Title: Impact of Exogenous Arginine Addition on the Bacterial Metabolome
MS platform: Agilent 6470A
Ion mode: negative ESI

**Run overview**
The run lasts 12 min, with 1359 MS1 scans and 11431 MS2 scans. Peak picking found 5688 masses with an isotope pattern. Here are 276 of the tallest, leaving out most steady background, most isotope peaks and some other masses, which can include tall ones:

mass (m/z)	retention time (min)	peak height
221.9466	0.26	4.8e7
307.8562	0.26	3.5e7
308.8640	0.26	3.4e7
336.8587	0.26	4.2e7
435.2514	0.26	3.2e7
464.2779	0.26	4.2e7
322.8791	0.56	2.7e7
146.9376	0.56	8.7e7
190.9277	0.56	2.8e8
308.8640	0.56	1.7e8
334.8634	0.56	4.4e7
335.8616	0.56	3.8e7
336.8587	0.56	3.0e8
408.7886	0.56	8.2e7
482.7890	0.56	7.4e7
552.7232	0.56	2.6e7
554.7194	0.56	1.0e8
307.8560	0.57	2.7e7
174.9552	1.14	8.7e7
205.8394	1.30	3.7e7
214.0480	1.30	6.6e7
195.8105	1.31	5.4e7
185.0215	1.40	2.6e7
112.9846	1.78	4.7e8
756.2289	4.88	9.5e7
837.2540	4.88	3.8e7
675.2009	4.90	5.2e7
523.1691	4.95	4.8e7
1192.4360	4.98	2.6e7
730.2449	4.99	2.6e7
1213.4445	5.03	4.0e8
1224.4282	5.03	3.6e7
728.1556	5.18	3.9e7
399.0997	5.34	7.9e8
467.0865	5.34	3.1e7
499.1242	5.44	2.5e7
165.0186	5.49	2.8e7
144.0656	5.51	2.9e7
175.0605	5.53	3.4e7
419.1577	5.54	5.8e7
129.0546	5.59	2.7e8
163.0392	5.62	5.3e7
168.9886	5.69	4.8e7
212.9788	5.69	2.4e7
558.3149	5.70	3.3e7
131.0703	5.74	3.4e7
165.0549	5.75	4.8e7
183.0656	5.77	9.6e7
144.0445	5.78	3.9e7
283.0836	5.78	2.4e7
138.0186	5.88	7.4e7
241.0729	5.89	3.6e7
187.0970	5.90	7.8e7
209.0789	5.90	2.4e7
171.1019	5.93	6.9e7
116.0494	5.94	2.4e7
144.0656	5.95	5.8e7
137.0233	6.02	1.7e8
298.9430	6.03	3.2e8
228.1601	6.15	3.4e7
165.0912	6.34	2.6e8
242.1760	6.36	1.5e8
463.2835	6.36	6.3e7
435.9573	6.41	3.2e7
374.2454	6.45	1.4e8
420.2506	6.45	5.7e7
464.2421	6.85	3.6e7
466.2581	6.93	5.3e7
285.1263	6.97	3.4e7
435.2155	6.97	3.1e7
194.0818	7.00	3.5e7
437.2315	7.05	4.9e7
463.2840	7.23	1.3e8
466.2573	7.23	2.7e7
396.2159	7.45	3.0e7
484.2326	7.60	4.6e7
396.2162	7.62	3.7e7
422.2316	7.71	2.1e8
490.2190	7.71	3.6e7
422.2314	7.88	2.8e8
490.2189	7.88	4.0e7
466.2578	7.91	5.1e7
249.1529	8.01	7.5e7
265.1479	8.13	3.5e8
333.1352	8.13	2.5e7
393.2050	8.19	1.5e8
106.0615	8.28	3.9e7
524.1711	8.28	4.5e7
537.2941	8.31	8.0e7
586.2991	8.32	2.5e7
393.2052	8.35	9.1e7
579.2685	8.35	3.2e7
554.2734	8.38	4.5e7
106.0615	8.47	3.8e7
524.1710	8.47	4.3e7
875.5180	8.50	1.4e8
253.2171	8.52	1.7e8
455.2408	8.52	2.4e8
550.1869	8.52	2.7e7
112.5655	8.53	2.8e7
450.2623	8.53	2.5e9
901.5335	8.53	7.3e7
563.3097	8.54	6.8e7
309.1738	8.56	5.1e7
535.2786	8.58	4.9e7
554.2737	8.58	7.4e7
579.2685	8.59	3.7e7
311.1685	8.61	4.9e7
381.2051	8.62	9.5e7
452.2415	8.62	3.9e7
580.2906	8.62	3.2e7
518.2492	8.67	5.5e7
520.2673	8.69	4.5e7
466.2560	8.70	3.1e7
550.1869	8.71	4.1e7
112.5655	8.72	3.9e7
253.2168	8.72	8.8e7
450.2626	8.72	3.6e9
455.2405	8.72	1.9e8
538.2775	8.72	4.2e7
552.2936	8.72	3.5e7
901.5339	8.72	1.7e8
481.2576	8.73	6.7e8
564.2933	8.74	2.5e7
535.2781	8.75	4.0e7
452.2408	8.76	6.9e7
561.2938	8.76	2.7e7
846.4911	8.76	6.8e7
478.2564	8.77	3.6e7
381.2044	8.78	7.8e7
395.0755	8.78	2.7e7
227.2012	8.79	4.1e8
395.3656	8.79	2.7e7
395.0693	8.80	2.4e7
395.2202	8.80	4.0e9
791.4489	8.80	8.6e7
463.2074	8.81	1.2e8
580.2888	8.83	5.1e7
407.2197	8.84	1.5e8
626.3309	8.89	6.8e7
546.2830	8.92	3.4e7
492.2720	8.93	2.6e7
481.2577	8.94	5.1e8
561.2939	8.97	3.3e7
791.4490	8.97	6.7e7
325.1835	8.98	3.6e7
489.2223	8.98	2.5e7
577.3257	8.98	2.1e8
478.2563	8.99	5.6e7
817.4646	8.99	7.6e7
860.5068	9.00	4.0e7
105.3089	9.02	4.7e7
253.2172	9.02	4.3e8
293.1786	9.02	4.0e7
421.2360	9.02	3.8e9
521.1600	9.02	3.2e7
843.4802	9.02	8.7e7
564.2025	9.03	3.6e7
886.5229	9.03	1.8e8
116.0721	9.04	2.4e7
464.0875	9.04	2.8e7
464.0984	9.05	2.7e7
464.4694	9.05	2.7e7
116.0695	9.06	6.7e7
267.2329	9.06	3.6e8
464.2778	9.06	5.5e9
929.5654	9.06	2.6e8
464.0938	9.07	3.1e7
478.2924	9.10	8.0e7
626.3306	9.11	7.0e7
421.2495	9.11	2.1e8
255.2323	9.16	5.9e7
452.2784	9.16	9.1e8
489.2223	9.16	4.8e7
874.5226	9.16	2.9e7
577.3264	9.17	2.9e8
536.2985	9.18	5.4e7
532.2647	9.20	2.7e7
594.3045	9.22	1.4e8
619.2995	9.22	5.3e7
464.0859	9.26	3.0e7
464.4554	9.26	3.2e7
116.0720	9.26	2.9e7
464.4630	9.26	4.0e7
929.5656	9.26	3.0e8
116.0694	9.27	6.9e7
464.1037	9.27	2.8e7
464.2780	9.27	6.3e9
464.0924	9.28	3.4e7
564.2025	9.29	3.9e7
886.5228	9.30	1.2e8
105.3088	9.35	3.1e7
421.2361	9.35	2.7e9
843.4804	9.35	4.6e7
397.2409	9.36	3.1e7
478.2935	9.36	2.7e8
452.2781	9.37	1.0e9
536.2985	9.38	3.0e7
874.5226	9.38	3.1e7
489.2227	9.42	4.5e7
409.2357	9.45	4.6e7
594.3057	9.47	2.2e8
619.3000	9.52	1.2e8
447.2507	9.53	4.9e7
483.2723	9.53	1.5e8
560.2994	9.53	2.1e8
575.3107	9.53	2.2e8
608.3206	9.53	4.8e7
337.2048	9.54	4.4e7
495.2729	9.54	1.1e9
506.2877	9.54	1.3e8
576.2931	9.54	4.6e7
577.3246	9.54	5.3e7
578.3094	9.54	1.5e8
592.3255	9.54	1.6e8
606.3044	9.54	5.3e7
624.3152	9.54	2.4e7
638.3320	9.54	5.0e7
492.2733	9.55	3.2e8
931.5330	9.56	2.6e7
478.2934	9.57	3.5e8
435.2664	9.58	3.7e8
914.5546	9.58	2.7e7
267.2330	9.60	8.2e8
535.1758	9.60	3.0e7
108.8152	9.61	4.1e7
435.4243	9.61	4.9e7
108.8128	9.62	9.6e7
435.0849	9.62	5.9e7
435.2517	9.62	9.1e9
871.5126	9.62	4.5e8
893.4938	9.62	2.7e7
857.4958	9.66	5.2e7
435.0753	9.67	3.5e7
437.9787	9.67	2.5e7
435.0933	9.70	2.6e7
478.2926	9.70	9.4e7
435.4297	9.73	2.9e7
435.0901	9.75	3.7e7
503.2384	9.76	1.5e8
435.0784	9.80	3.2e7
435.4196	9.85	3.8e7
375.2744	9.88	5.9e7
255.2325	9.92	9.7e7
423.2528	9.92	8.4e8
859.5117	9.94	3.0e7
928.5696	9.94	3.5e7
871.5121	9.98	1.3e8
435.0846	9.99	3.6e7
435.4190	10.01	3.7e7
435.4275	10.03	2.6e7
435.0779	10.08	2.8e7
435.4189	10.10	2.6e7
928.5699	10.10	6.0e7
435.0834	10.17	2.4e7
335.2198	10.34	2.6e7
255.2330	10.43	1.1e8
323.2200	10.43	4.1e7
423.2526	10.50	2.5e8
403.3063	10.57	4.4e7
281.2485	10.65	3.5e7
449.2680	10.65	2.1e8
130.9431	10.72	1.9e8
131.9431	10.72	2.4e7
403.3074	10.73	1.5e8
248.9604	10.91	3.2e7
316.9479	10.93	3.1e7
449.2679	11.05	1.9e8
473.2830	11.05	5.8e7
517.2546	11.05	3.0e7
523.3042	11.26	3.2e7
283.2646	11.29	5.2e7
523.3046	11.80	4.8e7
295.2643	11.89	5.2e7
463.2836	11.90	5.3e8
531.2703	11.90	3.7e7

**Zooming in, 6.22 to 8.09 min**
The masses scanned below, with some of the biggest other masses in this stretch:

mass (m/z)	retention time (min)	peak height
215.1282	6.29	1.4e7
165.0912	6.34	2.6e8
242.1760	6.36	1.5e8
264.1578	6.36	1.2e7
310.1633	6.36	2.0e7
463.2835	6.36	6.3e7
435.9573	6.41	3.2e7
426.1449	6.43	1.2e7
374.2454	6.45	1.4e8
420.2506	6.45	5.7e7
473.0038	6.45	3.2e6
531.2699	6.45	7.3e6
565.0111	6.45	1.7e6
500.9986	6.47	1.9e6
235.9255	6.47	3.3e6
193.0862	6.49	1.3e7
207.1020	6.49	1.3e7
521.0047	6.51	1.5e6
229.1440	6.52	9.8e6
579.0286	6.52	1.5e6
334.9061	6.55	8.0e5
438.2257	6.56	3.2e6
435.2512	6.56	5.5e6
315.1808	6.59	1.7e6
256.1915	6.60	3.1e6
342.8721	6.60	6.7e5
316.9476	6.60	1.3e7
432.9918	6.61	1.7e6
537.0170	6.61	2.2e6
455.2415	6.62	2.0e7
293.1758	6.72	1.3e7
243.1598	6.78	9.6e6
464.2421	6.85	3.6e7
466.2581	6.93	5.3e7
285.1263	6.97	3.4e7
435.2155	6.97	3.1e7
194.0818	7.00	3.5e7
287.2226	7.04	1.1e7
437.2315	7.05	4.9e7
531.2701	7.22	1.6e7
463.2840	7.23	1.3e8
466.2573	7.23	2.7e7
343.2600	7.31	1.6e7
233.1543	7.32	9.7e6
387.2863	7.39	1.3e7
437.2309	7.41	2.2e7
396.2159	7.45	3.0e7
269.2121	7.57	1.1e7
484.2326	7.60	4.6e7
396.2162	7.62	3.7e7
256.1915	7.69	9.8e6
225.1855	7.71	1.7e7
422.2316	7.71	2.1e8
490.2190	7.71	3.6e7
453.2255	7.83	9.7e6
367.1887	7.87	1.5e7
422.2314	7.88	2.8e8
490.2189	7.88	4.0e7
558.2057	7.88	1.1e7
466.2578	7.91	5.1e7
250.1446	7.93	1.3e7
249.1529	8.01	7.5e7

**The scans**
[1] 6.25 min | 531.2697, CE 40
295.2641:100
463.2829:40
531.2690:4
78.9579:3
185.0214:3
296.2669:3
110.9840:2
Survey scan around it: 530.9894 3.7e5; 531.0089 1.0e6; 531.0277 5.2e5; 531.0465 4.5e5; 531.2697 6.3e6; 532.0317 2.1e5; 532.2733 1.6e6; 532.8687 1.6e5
Likely formula C23H45O7P ([M-H+HCOONa]-, ion C24H45NaO9P-). Estimated probability 0.87. Class: Glycerophospholipids. This ion alone may not settle the call.
Assigned peaks:
- m/z 295.2641 C19H35O2-
- m/z 531.2690 C24H45NaO9P- precursor

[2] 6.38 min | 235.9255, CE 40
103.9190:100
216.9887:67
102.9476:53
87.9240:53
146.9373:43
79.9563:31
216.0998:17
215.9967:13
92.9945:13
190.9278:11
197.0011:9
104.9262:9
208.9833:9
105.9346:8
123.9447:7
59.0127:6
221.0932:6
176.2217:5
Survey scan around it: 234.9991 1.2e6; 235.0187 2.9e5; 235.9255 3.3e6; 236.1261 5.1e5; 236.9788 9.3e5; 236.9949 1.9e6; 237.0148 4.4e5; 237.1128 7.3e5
Reads as inorganic or metal-containing ion. Estimated probability 0.80.

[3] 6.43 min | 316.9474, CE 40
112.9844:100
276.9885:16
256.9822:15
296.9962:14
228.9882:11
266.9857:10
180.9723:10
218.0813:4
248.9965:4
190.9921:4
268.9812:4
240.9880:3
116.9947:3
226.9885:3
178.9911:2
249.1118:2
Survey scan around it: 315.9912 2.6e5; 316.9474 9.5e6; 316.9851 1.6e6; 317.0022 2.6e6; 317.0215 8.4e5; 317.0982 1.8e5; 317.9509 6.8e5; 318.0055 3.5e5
Likely salt cluster ion: C5HO6F6Na2-. Estimated probability 0.86.

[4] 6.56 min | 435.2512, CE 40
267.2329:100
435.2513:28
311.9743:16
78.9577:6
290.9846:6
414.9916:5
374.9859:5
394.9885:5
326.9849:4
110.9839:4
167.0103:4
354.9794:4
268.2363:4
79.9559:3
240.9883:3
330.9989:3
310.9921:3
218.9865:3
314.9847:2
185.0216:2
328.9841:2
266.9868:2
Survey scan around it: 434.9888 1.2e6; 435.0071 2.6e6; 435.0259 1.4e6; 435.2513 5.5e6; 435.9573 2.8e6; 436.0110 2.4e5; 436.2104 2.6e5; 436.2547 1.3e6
Likely formula C21H41O7P ([M-H]-, ion C21H40O7P-). Estimated probability 0.93. Class: Glycerophospholipids.
Possible structures for C21H41O7P [M-H]- (probability):
- CCCCCCCC=CCCCCCCCC(=O)OCC(O)COP(=O)(O)OC (in silico) (0.13)
- something else (0.87)
Assigned peaks:
- m/z 78.9577 O3P-
- m/z 110.9839 CH4O4P-
- m/z 167.0103 C4H8O5P-
- m/z 267.2329 C17H31O2-
- m/z 435.2513 C21H40O7P- precursor

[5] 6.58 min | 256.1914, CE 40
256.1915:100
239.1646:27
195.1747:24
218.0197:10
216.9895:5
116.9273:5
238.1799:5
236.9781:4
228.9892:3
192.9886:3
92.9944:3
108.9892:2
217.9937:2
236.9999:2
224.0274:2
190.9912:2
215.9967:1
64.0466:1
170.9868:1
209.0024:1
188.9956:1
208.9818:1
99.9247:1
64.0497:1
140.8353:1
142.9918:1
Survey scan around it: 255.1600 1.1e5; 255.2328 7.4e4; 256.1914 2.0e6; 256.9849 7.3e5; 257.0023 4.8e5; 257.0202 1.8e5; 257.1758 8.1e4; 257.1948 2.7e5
Likely formula C14H27NO3 ([M-H]-, ion C14H26NO3-). Estimated probability 0.94. Class: Fatty Acyls.
Possible structures for C14H27NO3 [M-H]- (probability):
- 14-amino-14-oxotetradecanoic acid, NC(=O)CCCCCCCCCCCCC(=O)O (in silico) (0.20)
- something else (0.80)
Assigned peaks:
- m/z 195.1747 C13H23O- loss of CH3NO2
- m/z 238.1799 C14H24NO2- loss of H2O
- m/z 239.1646 C14H23O3- loss of NH3
- m/z 256.1915 C14H26NO3- precursor

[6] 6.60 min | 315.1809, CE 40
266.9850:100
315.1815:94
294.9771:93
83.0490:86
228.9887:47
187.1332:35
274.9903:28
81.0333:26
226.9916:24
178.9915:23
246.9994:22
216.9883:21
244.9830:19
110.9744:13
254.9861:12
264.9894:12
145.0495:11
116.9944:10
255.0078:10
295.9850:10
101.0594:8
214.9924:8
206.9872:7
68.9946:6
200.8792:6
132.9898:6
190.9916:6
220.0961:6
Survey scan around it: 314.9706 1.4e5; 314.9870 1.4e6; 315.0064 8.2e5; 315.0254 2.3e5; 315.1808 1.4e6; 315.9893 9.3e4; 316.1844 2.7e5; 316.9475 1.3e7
Best ion formula, uncertain: C16H27O6-. The spectrum may be mixed.

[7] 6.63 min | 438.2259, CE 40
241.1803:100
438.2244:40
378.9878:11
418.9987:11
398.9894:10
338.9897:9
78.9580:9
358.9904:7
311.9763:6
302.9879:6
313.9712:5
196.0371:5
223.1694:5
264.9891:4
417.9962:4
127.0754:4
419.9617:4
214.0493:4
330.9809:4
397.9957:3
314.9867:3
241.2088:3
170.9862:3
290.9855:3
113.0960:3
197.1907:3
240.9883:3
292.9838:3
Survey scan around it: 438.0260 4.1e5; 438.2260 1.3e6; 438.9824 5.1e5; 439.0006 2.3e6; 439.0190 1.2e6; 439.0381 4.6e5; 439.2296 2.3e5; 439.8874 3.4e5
Probably PE 14:0, C19H38NO8P, as [M-H]-. Estimated probability 0.72.
Assigned peaks:
- m/z 78.9580 O3P-
- m/z 196.0371 C5H11NO5P-
- m/z 223.1694 C14H23O2-
- m/z 241.1803 C14H25O3-
- m/z 438.2244 C19H37NO8P- precursor

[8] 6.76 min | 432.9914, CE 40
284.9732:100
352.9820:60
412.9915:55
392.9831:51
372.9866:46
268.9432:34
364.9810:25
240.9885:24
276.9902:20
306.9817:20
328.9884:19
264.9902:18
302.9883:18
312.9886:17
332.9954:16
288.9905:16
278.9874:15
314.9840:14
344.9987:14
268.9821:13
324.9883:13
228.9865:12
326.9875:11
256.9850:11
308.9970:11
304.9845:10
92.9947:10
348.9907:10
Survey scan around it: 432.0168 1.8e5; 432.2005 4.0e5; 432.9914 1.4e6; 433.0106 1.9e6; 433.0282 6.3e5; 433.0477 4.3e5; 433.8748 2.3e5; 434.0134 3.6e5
Reads as metal adduct ion. Estimated probability 0.60. The spectrum may be mixed.

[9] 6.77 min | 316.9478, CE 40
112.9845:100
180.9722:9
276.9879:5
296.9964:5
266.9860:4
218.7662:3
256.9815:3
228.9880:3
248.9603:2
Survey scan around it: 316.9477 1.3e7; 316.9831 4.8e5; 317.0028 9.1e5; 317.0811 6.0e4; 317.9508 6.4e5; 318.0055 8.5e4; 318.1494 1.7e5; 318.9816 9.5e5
Likely salt cluster ion: C5HO6F6Na2-. Estimated probability 0.86.

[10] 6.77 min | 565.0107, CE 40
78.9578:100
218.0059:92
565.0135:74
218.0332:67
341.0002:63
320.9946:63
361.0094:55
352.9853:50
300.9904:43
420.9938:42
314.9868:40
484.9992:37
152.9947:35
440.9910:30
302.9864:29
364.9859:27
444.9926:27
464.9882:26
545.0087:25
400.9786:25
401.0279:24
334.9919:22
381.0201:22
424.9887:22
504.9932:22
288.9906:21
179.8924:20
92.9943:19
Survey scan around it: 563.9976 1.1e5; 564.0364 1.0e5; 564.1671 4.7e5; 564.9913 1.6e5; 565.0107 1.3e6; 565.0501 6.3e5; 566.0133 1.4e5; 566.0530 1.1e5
Tentative formulas, best first: C14H19N2O18P2- 0.14.

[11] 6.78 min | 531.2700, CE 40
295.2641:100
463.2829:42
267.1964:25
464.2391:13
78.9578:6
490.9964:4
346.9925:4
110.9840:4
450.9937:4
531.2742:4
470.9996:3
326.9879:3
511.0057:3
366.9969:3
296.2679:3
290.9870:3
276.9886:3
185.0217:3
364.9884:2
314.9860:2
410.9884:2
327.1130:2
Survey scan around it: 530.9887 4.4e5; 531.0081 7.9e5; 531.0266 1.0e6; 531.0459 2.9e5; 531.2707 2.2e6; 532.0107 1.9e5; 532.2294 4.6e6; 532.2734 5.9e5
Best ion formula, uncertain: C24H45NaO9P-. This ion alone may not settle the call. Estimated probability 0.64. The spectrum may be mixed.
Assigned peaks:
- m/z 78.9578 O3P-
- m/z 267.1964 C16H27O3-
- m/z 295.2641 C19H35O2-

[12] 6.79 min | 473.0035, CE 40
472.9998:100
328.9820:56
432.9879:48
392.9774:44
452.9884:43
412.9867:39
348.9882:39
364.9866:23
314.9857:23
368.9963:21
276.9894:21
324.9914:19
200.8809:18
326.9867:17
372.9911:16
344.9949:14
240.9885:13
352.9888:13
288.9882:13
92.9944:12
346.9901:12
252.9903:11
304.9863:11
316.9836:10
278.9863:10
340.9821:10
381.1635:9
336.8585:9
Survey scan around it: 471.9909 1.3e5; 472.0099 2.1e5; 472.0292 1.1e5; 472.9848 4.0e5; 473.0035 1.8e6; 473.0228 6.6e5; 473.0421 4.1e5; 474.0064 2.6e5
Reads as metal adduct ion. A better scan would help confirm this. Estimated probability 0.72.

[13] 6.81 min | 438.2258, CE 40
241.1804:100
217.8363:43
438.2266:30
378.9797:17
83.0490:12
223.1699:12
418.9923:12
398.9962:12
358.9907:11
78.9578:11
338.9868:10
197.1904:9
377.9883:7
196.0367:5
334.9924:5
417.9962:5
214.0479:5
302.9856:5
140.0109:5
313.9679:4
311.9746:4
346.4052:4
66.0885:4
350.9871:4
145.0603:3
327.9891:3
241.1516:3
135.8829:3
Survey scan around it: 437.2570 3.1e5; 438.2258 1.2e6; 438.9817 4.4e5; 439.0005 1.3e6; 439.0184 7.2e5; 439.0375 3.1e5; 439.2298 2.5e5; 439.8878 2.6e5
Tentatively the lipid PE 14:0 (C19H38NO8P, [M-H]-). A better scan would help confirm this. Estimated probability 0.69.
Assigned peaks:
- m/z 78.9578 O3P-
- m/z 83.0490 C5H7O-
- m/z 140.0109 C2H7NO4P-
- m/z 196.0367 C5H11NO5P-
- m/z 197.1904 C13H25O-
- m/z 214.0479 C5H13NO6P-
- m/z 223.1699 C14H23O2-
- m/z 241.1804 C14H25O3-
- m/z 438.2266 C19H37NO8P- precursor

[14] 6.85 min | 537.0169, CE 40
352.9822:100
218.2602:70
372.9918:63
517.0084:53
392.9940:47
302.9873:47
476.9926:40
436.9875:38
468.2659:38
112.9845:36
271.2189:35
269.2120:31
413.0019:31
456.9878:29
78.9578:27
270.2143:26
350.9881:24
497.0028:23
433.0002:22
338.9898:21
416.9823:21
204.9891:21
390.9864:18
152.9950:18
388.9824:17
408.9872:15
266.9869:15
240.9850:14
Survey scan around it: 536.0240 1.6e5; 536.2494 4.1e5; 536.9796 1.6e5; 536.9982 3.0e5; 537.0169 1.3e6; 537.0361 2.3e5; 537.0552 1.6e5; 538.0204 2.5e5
Neutral losses: HF to 517.0084, C2H4O2 to 476.9926.

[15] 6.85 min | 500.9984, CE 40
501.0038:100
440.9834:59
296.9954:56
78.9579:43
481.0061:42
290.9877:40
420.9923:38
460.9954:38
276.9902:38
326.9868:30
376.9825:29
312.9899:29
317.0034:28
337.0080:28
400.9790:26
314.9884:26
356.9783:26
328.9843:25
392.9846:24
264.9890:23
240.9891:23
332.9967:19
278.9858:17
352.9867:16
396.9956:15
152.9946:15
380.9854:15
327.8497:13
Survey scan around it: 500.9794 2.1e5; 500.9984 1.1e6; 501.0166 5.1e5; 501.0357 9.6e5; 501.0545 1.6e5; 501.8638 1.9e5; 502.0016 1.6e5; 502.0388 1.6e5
Tentative formulas, best first: C18H15O13P2- 0.27. The spectrum may be mixed.

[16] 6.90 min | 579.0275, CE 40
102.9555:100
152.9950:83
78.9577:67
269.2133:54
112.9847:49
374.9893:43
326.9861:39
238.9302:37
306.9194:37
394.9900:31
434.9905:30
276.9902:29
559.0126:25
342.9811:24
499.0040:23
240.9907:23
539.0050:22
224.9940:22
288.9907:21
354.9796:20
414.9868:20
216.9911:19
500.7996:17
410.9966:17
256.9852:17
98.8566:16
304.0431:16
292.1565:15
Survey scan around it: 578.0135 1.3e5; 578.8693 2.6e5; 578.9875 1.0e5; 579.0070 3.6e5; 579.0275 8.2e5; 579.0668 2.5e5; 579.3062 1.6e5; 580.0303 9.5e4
Best ion formula, uncertain: C15H21N2O18P2-. Estimated probability 0.66. The spectrum may be mixed.
Assigned peaks:
- m/z 78.9577 O3P-
- m/z 152.9950 C3H6O5P-
- m/z 216.9911 C6H7N2O3P2-
- m/z 224.9940 C9H6O5P-
- m/z 256.9852 C9H6O7P-
- m/z 539.0050 C13H19NO18P2-•

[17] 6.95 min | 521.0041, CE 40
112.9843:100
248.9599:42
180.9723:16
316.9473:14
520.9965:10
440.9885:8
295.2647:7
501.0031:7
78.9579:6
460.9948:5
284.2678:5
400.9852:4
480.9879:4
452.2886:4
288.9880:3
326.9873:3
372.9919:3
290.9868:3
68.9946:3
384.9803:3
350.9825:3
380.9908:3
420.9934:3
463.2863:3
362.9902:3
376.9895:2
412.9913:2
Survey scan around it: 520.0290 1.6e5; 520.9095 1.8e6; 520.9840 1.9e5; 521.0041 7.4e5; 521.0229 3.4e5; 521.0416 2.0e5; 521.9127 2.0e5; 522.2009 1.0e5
Reads as inorganic or metal-containing ion. Estimated probability 0.80. The spectrum may be mixed.

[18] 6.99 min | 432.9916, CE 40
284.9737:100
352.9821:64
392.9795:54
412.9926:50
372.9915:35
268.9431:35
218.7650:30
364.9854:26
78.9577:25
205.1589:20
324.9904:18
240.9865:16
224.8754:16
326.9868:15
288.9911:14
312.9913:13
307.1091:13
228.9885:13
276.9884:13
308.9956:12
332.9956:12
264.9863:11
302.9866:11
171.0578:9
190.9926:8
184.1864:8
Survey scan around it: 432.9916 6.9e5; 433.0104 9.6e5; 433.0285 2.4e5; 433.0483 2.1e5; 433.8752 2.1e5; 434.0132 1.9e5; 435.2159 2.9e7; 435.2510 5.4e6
Reads as metal adduct ion. Estimated probability 0.60. The spectrum may be mixed.

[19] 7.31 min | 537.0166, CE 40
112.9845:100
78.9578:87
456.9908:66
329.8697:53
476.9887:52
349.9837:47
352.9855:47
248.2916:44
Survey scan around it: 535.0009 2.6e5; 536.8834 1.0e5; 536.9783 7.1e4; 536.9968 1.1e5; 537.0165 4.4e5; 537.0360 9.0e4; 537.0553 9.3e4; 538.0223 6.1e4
Reads as inorganic or metal-containing ion. Estimated probability 0.65. The spectrum may be mixed.

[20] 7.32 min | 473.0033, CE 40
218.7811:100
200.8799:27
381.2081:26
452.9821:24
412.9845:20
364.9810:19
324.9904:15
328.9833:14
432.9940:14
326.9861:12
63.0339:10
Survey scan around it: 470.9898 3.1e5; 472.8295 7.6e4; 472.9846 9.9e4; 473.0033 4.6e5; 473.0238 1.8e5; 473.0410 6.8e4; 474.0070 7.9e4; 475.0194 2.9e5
Reads as inorganic or metal-containing ion. Estimated probability 0.65.

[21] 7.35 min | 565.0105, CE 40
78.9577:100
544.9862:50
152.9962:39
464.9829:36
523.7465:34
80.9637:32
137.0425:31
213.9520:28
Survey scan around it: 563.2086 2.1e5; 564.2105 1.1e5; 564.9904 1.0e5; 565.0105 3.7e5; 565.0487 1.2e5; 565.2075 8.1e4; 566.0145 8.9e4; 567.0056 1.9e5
Reads as inorganic or metal-containing ion. Estimated probability 0.65.

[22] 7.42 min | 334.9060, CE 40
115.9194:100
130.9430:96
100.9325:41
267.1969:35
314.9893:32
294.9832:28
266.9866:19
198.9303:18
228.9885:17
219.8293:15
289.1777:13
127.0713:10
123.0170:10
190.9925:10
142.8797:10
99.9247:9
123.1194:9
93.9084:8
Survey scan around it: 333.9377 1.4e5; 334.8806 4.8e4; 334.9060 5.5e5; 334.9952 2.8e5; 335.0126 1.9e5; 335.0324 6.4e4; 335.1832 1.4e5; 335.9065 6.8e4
Reads as inorganic or metal-containing ion. Estimated probability 0.80. The spectrum may be mixed.

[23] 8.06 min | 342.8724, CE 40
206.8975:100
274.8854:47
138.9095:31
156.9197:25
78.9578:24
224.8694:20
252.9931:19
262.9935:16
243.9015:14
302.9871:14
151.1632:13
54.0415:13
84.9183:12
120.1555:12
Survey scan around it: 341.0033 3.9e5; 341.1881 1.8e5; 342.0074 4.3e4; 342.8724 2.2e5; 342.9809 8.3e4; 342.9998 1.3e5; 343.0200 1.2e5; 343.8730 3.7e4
Reads as inorganic or metal-containing ion. Estimated probability 0.80. The spectrum may be mixed.

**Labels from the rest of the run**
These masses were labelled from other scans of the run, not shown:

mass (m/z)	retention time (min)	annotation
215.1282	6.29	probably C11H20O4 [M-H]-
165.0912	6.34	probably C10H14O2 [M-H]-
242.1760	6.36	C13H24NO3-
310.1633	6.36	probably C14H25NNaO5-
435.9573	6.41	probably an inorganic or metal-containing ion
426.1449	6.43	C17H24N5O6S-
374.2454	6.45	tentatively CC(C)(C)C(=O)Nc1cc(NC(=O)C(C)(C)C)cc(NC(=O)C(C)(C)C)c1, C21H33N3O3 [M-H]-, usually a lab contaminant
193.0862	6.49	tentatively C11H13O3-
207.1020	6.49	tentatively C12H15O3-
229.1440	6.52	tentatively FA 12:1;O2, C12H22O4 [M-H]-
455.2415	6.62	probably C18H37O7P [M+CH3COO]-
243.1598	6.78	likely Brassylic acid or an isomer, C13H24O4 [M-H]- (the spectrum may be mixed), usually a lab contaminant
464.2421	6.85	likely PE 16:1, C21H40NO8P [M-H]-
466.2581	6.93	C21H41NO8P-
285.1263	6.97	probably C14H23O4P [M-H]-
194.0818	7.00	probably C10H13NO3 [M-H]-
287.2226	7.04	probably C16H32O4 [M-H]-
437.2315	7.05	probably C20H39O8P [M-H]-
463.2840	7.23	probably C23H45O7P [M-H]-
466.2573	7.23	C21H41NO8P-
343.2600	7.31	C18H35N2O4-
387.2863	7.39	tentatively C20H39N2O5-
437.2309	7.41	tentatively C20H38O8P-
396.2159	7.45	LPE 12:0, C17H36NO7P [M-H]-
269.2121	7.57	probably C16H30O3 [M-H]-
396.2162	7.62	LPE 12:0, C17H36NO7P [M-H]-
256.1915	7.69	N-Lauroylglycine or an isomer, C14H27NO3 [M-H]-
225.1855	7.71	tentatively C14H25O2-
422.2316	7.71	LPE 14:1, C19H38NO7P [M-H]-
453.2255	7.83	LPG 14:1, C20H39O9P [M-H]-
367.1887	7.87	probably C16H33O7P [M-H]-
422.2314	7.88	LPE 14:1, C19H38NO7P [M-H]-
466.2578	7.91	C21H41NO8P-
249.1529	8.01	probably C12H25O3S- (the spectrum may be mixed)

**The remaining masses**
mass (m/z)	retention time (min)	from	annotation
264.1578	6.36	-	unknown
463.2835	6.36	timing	probably [M-H]- of the molecule that gives 531.2699 (C23H45O7P)
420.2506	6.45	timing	probably [M+HCOO]- of the molecule that gives 374.2454 (C21H33N3O3), usually a lab contaminant
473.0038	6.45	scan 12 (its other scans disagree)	probably a metal adduct ion
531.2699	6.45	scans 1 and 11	probably C23H45O7P [M-H+HCOONa]-
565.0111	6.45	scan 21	probably an inorganic or metal-containing ion
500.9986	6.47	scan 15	unknown
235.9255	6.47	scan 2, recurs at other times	probably an inorganic or metal-containing ion (perhaps background, or a peak's tail)
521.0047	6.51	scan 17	probably an inorganic or metal-containing ion
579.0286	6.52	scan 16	tentatively C15H21N2O18P2- (the spectrum may be mixed)
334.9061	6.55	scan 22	probably an inorganic or metal-containing ion
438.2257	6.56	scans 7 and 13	likely PE 14:0, C19H38NO8P [M-H]-
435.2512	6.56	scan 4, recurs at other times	probably C21H41O7P [M-H]- (perhaps background, or a peak's tail)
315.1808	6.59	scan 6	tentatively C16H27O6- (the spectrum may be mixed)
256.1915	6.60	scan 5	probably C14H27NO3 [M-H]-
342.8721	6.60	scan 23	probably an inorganic or metal-containing ion
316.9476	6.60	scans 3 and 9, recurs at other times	probably a salt cluster ion (perhaps background, or a peak's tail)
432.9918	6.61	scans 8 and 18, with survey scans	probably an isotope peak of 430.9949
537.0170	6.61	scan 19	probably an inorganic or metal-containing ion
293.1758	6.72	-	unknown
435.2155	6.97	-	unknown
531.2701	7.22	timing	probably [M-H+HCOONa]- of the molecule that gives 463.2840 (C23H45O7P)
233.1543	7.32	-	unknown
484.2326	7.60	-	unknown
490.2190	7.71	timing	probably [M-H+HCOONa]- of the molecule that gives 422.2316 (LPE 14:1)
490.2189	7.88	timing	probably [M-H+HCOONa]- of the molecule that gives 422.2314 (LPE 14:1)
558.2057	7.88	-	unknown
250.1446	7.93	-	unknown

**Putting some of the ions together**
- At 6.45 min, 2 masses probably come from one molecule, tentatively CC(C)(C)C(=O)Nc1cc(NC(=O)C(C)(C)C)cc(NC(=O)C(C)(C)C)c1 (C21H33N3O3), usually a lab contaminant: 374.2454 [M-H]- and 420.2506 [M+HCOO]-.
- At 6.45 min, 2 masses probably come from one molecule, C23H45O7P: 531.2699 [M-H+HCOONa]- and 463.2835 [M-H]-.
- At 7.23 min, 2 masses probably come from one molecule, C23H45O7P: 463.2840 [M-H]- and 531.2701 [M-H+HCOONa]-.
- At 7.71 min, 2 masses probably come from one molecule, LPE 14:1 (C19H38NO7P): 422.2316 [M-H]- and 490.2190 [M-H+HCOONa]-.
- At 7.88 min, 2 masses probably come from one molecule, LPE 14:1 (C19H38NO7P): 422.2314 [M-H]- and 490.2189 [M-H+HCOONa]-.